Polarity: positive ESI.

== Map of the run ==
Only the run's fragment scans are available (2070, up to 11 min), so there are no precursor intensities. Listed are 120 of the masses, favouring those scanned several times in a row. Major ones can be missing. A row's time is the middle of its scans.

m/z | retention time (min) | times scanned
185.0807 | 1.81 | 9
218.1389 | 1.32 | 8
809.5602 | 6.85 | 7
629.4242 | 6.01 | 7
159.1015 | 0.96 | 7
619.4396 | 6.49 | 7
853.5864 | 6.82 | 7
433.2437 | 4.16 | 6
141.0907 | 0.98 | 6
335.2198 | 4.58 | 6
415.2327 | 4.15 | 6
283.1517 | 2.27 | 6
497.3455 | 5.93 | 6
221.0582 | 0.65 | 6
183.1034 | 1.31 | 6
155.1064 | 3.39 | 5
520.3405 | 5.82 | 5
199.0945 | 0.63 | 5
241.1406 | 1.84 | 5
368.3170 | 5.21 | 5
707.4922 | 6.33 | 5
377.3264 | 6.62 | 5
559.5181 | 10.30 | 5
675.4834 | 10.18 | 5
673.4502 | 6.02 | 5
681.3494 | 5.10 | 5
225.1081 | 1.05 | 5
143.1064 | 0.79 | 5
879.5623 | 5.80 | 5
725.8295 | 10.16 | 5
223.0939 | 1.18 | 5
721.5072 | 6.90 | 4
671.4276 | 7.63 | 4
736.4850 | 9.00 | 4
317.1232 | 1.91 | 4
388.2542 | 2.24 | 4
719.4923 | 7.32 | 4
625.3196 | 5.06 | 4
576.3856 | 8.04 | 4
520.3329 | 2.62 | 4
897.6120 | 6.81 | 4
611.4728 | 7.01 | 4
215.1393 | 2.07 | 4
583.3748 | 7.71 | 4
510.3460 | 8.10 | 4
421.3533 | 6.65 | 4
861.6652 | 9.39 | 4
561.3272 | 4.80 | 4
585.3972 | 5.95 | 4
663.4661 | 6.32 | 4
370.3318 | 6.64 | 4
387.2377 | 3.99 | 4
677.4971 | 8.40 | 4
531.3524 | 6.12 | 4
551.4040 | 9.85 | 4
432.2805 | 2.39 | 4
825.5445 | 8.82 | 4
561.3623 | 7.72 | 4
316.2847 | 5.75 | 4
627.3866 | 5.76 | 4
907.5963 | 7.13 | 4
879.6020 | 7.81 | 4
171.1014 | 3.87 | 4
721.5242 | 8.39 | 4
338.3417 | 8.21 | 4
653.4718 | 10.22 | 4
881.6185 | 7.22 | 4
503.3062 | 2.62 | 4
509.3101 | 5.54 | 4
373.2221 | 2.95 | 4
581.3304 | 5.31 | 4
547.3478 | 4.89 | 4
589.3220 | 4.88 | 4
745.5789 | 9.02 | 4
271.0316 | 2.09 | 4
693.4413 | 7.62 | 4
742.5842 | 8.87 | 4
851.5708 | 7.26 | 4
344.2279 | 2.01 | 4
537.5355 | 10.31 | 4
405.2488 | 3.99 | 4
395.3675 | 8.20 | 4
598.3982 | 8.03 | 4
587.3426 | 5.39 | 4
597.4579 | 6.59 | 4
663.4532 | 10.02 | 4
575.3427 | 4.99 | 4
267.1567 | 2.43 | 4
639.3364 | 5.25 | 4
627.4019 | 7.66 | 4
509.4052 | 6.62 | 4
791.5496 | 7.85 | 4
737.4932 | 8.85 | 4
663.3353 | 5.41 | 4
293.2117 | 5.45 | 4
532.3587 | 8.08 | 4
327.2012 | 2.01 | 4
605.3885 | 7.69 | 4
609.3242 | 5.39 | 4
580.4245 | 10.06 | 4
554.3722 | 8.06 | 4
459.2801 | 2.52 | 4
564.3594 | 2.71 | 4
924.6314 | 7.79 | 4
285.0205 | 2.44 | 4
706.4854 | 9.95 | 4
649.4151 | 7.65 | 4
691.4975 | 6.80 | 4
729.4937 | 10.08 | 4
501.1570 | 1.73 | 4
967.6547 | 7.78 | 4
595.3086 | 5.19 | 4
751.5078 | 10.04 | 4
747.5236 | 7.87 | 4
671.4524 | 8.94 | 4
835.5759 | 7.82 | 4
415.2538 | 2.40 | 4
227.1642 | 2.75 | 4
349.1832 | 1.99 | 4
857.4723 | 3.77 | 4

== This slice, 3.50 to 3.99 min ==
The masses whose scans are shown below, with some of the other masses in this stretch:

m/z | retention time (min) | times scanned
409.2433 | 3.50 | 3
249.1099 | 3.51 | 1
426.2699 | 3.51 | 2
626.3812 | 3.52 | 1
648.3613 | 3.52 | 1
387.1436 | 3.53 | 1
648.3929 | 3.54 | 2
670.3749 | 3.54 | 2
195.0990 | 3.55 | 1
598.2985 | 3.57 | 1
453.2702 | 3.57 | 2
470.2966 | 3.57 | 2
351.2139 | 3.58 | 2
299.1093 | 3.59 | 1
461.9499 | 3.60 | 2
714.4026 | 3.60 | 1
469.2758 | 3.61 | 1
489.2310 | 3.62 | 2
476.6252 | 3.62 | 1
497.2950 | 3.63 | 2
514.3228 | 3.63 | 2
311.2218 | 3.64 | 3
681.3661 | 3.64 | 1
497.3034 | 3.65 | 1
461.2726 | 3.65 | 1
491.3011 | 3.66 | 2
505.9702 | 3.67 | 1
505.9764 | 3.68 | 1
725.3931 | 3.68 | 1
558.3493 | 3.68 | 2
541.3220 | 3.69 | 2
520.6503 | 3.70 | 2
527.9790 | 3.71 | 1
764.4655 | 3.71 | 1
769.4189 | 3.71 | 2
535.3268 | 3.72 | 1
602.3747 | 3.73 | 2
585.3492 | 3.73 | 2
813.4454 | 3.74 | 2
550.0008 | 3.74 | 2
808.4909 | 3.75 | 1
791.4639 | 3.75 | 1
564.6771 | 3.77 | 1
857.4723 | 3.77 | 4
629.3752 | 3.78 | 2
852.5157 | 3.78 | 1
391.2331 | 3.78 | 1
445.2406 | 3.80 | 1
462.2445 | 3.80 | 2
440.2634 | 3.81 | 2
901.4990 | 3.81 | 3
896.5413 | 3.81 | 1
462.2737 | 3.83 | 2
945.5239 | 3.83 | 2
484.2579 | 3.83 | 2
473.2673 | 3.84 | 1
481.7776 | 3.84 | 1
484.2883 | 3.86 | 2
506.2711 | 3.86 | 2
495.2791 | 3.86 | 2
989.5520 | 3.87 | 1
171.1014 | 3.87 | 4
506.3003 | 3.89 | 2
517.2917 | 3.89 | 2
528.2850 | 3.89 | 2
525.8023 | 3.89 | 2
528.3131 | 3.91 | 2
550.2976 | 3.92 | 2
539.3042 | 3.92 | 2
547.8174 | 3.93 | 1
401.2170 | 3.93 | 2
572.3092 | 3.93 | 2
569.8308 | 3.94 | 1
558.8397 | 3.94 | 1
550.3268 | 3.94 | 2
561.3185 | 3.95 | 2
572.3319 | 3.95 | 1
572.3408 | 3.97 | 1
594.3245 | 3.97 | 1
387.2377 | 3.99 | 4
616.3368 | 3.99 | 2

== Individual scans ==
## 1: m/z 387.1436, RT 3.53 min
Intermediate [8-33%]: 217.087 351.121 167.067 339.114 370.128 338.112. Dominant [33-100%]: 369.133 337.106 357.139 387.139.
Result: Likely formula C21H22O7 ([M+H]+, ion C21H23O7+).

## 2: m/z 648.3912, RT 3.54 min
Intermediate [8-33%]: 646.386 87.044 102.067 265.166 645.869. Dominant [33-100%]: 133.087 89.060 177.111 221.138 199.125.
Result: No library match. Formula: undetermined. Fragments with one fitting formula: 89.060 C4H9O2+, 87.044 C4H7O2+. Possible markers: 89.060 (polyethylene glycol unit).

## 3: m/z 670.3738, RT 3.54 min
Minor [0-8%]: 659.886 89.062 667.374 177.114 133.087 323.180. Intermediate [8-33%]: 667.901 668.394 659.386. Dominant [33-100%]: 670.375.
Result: Ion formula probably C32H57NNaO12+. This ion alone may not settle the call.

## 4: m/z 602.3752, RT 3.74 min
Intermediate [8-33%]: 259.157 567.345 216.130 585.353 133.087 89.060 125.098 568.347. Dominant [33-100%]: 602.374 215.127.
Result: Ion formula probably C27H56NO13+. A better scan would help confirm this.

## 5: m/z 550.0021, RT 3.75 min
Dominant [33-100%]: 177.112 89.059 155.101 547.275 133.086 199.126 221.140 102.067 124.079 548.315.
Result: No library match. Formula: undetermined. Fragments with one fitting formula: 133.086 C6H13O3+, 89.059 C4H9O2+. Possible markers: 133.086 (polyethylene glycol unit), 89.059 (polyethylene glycol unit).

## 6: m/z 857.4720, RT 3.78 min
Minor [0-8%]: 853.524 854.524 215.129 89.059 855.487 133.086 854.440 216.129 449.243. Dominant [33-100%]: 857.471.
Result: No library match. Formula: undetermined. Fragments with one fitting formula: 133.086 C6H13O3+, 89.059 C4H9O2+. Possible markers: 133.086 (polyethylene glycol unit), 89.059 (polyethylene glycol unit).

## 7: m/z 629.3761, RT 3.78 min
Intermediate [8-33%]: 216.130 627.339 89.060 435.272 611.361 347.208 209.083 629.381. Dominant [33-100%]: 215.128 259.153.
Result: Ion formula C29H57O14+; adduct and structure open. A better scan would help confirm this.

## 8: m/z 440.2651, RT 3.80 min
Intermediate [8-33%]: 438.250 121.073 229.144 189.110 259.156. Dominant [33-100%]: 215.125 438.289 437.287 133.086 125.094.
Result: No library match. Formula: undetermined. Fragments with one fitting formula: 133.086 C6H13O3+. Possible markers: 133.086 (polyethylene glycol unit).

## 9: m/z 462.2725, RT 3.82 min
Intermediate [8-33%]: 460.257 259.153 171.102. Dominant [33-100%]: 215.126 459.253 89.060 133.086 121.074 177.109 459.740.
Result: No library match. Formula: undetermined. Fragments with one fitting formula: 133.086 C6H13O3+, 89.060 C4H9O2+. Possible markers: 133.086 (polyethylene glycol unit), 89.060 (polyethylene glycol unit).

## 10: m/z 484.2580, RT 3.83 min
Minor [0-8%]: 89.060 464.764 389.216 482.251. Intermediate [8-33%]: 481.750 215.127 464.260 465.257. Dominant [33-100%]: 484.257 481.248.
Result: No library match. Formula: undetermined. Fragments with one fitting formula: 89.060 C4H9O2+. Possible markers: 89.060 (polyethylene glycol unit).

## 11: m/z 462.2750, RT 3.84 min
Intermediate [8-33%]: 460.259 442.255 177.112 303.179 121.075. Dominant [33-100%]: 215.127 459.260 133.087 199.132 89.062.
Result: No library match. Formula: undetermined. Fragments with one fitting formula: 121.075 C7H9N2+.

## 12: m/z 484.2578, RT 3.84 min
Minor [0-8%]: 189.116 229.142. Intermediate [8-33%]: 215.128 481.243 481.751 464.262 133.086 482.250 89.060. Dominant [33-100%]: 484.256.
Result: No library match. Formula: undetermined. Fragments with one fitting formula: 133.086 C6H13O3+, 89.060 C4H9O2+. Possible markers: 133.086 (polyethylene glycol unit), 89.060 (polyethylene glycol unit).

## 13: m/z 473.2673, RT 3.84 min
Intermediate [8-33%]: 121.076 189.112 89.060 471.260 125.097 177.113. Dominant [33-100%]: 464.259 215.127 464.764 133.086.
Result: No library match. Formula: undetermined. Fragments with one fitting formula: 133.086 C6H13O3+, 125.097 C8H13O+, 121.076 C7H9N2+, 89.060 C4H9O2+. Possible markers: 133.086 (polyethylene glycol unit), 89.060 (polyethylene glycol unit).

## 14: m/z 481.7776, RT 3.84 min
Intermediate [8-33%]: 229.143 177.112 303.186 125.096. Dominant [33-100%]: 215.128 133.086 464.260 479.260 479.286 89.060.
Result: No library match. Formula: undetermined. Fragments with one fitting formula: 133.086 C6H13O3+, 125.096 C8H13O+, 89.060 C4H9O2+. Possible markers: 133.086 (polyethylene glycol unit), 89.060 (polyethylene glycol unit).

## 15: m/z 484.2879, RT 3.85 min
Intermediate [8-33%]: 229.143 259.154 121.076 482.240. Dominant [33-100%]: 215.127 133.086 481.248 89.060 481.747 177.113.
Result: Ion formula probably C25H42NO8+. A better scan would help confirm this.

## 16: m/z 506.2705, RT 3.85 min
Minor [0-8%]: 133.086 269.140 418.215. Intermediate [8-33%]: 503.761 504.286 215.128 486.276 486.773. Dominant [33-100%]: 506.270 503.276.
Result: Ion formula probably C25H41NNaO8+. This ion alone may not settle the call.

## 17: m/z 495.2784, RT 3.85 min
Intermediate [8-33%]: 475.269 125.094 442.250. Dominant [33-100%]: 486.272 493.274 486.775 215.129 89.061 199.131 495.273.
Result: Ion formula probably C23H43O11+. A better scan would help confirm this. Much of the strong signal is not assigned to this ion.

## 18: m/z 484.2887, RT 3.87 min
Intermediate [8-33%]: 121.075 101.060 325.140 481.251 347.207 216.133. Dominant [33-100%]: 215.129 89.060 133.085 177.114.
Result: Ion formula probably C25H42NO8+. A better scan would help confirm this.

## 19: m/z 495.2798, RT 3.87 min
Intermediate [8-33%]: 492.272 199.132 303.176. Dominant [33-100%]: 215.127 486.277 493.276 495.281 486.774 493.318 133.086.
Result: Ion formula probably C23H43O11+. A better scan would help confirm this. Much of the strong signal is not assigned to this ion.

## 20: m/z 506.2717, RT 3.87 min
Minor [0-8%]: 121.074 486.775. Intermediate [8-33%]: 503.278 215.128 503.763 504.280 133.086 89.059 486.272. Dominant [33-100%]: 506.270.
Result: Ion formula probably C25H41NNaO8+. This ion alone may not settle the call.

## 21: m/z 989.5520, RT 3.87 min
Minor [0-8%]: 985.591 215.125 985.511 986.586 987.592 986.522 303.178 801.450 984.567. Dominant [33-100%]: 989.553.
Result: Ion formula probably C46H85O22+. This ion alone may not settle the call.

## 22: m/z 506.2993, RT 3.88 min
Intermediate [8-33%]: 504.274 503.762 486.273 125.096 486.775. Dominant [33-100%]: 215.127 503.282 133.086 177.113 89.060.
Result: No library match. Formula: undetermined. Fragments with one fitting formula: 133.086 C6H13O3+, 125.096 C8H13O+, 89.060 C4H9O2+. Possible markers: 133.086 (polyethylene glycol unit), 89.060 (polyethylene glycol unit).

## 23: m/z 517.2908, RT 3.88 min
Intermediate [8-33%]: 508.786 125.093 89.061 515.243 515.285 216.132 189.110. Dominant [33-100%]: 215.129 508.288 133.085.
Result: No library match. Formula: undetermined.

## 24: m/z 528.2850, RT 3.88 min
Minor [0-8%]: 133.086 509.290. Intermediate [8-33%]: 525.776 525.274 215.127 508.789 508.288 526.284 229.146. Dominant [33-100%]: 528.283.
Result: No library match. Formula: undetermined. Fragments with one fitting formula: 133.086 C6H13O3+. Possible markers: 133.086 (polyethylene glycol unit).

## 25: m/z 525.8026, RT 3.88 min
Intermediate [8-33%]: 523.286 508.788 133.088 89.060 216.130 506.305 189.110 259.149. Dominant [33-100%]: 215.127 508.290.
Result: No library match. Formula: undetermined. Fragments with one fitting formula: 89.060 C4H9O2+. Possible markers: 89.060 (polyethylene glycol unit).

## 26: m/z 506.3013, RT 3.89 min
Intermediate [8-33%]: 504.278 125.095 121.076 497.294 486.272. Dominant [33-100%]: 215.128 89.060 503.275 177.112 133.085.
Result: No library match. Formula: undetermined. Fragments with one fitting formula: 121.076 C7H9N2+, 89.060 C4H9O2+. Possible markers: 89.060 (polyethylene glycol unit).

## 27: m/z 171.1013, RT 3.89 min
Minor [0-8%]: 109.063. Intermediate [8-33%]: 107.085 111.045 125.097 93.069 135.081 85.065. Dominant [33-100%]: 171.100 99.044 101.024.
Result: Likely formula C9H14O3 ([M+H]+, ion C9H15O3+). A better scan would help confirm this.
Chance of each structure for C9H14O3 [M+H]+:
- 4-methoxy-2-propyl-2,3-dihydropyran-6-one, CCCC1CC(OC)=CC(=O)O1: 0.10
- not listed: 0.90

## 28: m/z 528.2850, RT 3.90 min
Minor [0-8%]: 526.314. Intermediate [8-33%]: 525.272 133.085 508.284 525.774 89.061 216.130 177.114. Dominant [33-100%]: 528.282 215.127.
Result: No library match. Formula: undetermined.

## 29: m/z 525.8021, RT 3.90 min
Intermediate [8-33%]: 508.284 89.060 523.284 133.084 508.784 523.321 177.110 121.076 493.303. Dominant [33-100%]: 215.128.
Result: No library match. Formula: undetermined. Fragments with one fitting formula: 121.076 C7H9N2+, 89.060 C4H9O2+. Possible markers: 89.060 (polyethylene glycol unit).

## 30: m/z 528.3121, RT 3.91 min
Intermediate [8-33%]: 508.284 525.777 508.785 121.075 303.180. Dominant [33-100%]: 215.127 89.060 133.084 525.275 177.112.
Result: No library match. Formula: undetermined. Fragments with one fitting formula: 121.075 C7H9N2+, 89.060 C4H9O2+. Possible markers: 89.060 (polyethylene glycol unit).

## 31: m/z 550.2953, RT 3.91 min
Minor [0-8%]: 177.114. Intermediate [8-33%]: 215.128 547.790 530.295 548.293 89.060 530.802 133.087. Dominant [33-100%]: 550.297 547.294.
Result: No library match. Formula: undetermined.

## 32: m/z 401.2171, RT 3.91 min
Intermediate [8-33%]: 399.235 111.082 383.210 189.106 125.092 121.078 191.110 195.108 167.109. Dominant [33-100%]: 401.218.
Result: Ion formula probably C20H33O8+.

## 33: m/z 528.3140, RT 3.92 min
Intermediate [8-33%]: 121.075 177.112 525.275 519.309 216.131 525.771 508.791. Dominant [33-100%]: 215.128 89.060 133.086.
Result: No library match. Formula: undetermined. Fragments with one fitting formula: 133.086 C6H13O3+, 89.060 C4H9O2+. Possible markers: 133.086 (polyethylene glycol unit), 89.060 (polyethylene glycol unit).

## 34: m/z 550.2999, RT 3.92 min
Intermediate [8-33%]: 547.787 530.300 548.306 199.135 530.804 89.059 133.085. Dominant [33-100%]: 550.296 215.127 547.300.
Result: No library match. Formula: undetermined. Fragments with one fitting formula: 89.059 C4H9O2+. Possible markers: 89.059 (polyethylene glycol unit).

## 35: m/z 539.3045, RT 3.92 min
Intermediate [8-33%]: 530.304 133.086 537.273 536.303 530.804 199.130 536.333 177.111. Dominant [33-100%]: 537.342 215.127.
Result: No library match. Formula: undetermined. Fragments with one fitting formula: 133.086 C6H13O3+. Possible markers: 133.086 (polyethylene glycol unit).

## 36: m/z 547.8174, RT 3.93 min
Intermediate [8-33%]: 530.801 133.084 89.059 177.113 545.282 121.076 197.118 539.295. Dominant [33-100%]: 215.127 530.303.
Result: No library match. Formula: undetermined. Fragments with one fitting formula: 121.076 C7H9N2+, 89.059 C4H9O2+. Possible markers: 89.059 (polyethylene glycol unit).

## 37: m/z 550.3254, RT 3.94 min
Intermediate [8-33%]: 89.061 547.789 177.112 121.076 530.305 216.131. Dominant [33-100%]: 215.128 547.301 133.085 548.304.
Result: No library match. Formula: undetermined. Fragments with one fitting formula: 121.076 C7H9N2+.

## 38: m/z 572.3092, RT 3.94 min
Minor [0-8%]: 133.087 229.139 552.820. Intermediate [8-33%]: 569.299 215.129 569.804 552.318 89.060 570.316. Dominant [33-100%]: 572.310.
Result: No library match. Formula: undetermined. Fragments with one fitting formula: 89.060 C4H9O2+. Possible markers: 89.060 (polyethylene glycol unit).

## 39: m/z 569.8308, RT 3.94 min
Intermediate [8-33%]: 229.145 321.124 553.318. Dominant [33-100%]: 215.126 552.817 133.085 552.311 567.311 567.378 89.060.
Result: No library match. Formula: undetermined. Fragments with one fitting formula: 89.060 C4H9O2+. Possible markers: 89.060 (polyethylene glycol unit).

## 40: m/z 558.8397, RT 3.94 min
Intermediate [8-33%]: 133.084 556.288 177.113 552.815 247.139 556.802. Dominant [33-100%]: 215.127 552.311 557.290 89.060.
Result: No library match. Formula: undetermined. Fragments with one fitting formula: 89.060 C4H9O2+. Possible markers: 89.060 (polyethylene glycol unit).

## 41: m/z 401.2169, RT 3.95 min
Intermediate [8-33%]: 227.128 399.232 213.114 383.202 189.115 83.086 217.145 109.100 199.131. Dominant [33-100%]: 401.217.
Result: Peaks explained: 227.128 C12H19O4+, 109.100 C8H13+, 83.086 C6H11+. Ion formula probably C20H33O8+.

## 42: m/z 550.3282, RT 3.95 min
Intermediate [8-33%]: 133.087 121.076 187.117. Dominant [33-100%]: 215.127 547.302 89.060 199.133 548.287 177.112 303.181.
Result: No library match. Formula: undetermined. Fragments with one fitting formula: 121.076 C7H9N2+, 89.060 C4H9O2+. Possible markers: 89.060 (polyethylene glycol unit).

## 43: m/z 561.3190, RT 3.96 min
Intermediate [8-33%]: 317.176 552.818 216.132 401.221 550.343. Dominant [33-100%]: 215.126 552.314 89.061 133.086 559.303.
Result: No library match. Formula: undetermined. Fragments with one fitting formula: 133.086 C6H13O3+. Possible markers: 133.086 (polyethylene glycol unit).

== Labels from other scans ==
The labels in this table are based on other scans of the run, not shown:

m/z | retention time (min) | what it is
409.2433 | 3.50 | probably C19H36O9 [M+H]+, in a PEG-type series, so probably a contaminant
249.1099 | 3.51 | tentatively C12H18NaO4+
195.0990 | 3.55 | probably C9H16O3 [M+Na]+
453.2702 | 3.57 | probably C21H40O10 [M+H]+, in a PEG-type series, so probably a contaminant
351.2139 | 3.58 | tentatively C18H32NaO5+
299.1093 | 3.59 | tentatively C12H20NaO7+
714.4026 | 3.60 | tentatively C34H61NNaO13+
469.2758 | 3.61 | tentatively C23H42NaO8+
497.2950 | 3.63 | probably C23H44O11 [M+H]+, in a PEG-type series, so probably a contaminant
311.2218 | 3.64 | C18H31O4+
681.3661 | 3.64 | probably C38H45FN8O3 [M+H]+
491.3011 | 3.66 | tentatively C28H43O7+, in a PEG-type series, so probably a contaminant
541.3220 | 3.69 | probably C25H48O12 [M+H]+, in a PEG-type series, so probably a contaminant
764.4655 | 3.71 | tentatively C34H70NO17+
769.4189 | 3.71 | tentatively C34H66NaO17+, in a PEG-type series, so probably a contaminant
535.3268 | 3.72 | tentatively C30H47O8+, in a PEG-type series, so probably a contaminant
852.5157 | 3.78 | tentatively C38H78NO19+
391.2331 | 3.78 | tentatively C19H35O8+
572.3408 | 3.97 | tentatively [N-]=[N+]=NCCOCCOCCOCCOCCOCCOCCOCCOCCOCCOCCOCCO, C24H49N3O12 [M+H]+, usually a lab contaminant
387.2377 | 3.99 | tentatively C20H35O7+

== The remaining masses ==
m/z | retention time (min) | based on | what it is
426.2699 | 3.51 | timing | probably [M+NH4]+ of the molecule that gives 409.2433 (C19H36O9), in a PEG-type series, so probably a contaminant
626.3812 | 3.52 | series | probably an ethoxylated polymer, in a series 44.026 Da apart in neutral mass
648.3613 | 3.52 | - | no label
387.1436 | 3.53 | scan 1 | probably C21H22O7 [M+H]+
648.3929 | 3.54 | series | probably an ethoxylated polymer, in a series 44.026 Da apart in neutral mass
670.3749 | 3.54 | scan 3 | tentatively C32H57NNaO12+
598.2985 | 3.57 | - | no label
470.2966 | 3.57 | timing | probably [M+NH4]+ of the molecule that gives 453.2702 (C21H40O10), in a PEG-type series, so probably a contaminant
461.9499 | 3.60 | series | probably an ethoxylated polymer, in a series 44.026 Da apart in neutral mass
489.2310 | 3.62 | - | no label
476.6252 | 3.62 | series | probably an ethoxylated polymer, in a series 44.026 Da apart in neutral mass
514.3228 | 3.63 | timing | probably [M+NH4]+ of the molecule that gives 497.2950 (C23H44O11), in a PEG-type series, so probably a contaminant
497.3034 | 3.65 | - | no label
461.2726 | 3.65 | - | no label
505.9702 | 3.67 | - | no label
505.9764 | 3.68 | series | probably an ethoxylated polymer, in a series 44.026 Da apart in neutral mass
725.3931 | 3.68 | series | probably an ethoxylated polymer, in a series 44.026 Da apart in neutral mass
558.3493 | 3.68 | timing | probably [M+NH4]+ of the molecule that gives 541.3220 (C25H48O12), in a PEG-type series, so probably a contaminant
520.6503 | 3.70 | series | probably an ethoxylated polymer, in a series 44.026 Da apart in neutral mass
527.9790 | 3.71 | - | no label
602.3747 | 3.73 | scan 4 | tentatively C27H56NO13+, in a PEG-type series, so probably a contaminant
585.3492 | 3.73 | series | probably an ethoxylated polymer, in a series 44.026 Da apart in neutral mass
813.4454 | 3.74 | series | probably an ethoxylated polymer, in a series 44.026 Da apart in neutral mass
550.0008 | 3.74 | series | probably an ethoxylated polymer, in a series 44.026 Da apart in neutral mass
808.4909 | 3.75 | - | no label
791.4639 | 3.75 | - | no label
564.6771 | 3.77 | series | probably an ethoxylated polymer, in a series 44.026 Da apart in neutral mass
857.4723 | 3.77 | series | probably an ethoxylated polymer, in a series 44.026 Da apart in neutral mass
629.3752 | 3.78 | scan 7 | probably C29H57O14+, in a PEG-type series, so probably a contaminant
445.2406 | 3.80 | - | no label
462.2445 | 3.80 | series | probably an ethoxylated polymer, in a series 44.026 Da apart in neutral mass
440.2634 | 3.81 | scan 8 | no label
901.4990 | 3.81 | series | probably an ethoxylated polymer, in a series 44.026 Da apart in neutral mass
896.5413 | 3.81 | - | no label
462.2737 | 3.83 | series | probably an ethoxylated polymer, in a series 44.026 Da apart in neutral mass
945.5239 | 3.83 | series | probably an ethoxylated polymer, in a series 44.026 Da apart in neutral mass
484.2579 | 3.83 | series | probably an ethoxylated polymer, in a series 44.026 Da apart in neutral mass
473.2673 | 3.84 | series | probably an ethoxylated polymer, in a series 44.026 Da apart in neutral mass
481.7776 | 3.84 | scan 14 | no label
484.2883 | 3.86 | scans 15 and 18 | tentatively C25H42NO8+, in a PEG-type series, so probably a contaminant
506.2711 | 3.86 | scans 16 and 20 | tentatively C25H41NNaO8+, in a PEG-type series, so probably a contaminant
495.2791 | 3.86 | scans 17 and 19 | tentatively C23H43O11+ (the spectrum may be mixed), in a PEG-type series, so probably a contaminant
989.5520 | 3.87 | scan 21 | tentatively C46H85O22+, in a PEG-type series, so probably a contaminant
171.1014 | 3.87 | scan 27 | probably C9H14O3 [M+H]+
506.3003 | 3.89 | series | probably an ethoxylated polymer, in a series 44.026 Da apart in neutral mass
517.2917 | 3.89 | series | probably an ethoxylated polymer, in a series 44.026 Da apart in neutral mass
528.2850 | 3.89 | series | probably an ethoxylated polymer, in a series 44.026 Da apart in neutral mass
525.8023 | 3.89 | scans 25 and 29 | no label
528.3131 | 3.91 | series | probably an ethoxylated polymer, in a series 44.026 Da apart in neutral mass
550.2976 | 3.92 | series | probably an ethoxylated polymer, in a series 44.026 Da apart in neutral mass
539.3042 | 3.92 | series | probably an ethoxylated polymer, in a series 44.026 Da apart in neutral mass
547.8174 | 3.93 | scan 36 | no label
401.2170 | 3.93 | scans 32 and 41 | tentatively C20H33O8+
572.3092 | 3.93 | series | probably an ethoxylated polymer, in a series 44.026 Da apart in neutral mass
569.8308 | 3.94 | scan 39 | no label
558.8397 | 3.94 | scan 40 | no label
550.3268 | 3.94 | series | probably an ethoxylated polymer, in a series 44.026 Da apart in neutral mass
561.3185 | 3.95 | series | probably an ethoxylated polymer, in a series 44.026 Da apart in neutral mass
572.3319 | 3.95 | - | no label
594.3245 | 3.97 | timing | probably [M+Na]+ of the molecule that gives 572.3408 (C24H49N3O12), usually a lab contaminant
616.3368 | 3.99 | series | probably an ethoxylated polymer, in a series 44.026 Da apart in neutral mass

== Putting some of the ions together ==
- At 3.50 min, 2 masses probably come from one molecule, C19H36O9, in a PEG-type series, so probably a contaminant: 409.2433 [M+H]+ and 426.2699 [M+NH4]+.
- At 3.57 min, 2 masses probably come from one molecule, C21H40O10, in a PEG-type series, so probably a contaminant: 453.2702 [M+H]+ and 470.2966 [M+NH4]+.
- At 3.63 min, 2 masses probably come from one molecule, C23H44O11, in a PEG-type series, so probably a contaminant: 497.2950 [M+H]+ and 514.3228 [M+NH4]+.
- At 3.69 min, 2 masses probably come from one molecule, C25H48O12, in a PEG-type series, so probably a contaminant: 541.3220 [M+H]+ and 558.3493 [M+NH4]+.
- At 3.97 min, 2 masses probably come from one molecule, tentatively [N-]=[N+]=NCCOCCOCCOCCOCCOCCOCCOCCOCCOCCOCCOCCO (C24H49N3O12), usually a lab contaminant: 572.3408 [M+H]+ and 594.3245 [M+Na]+.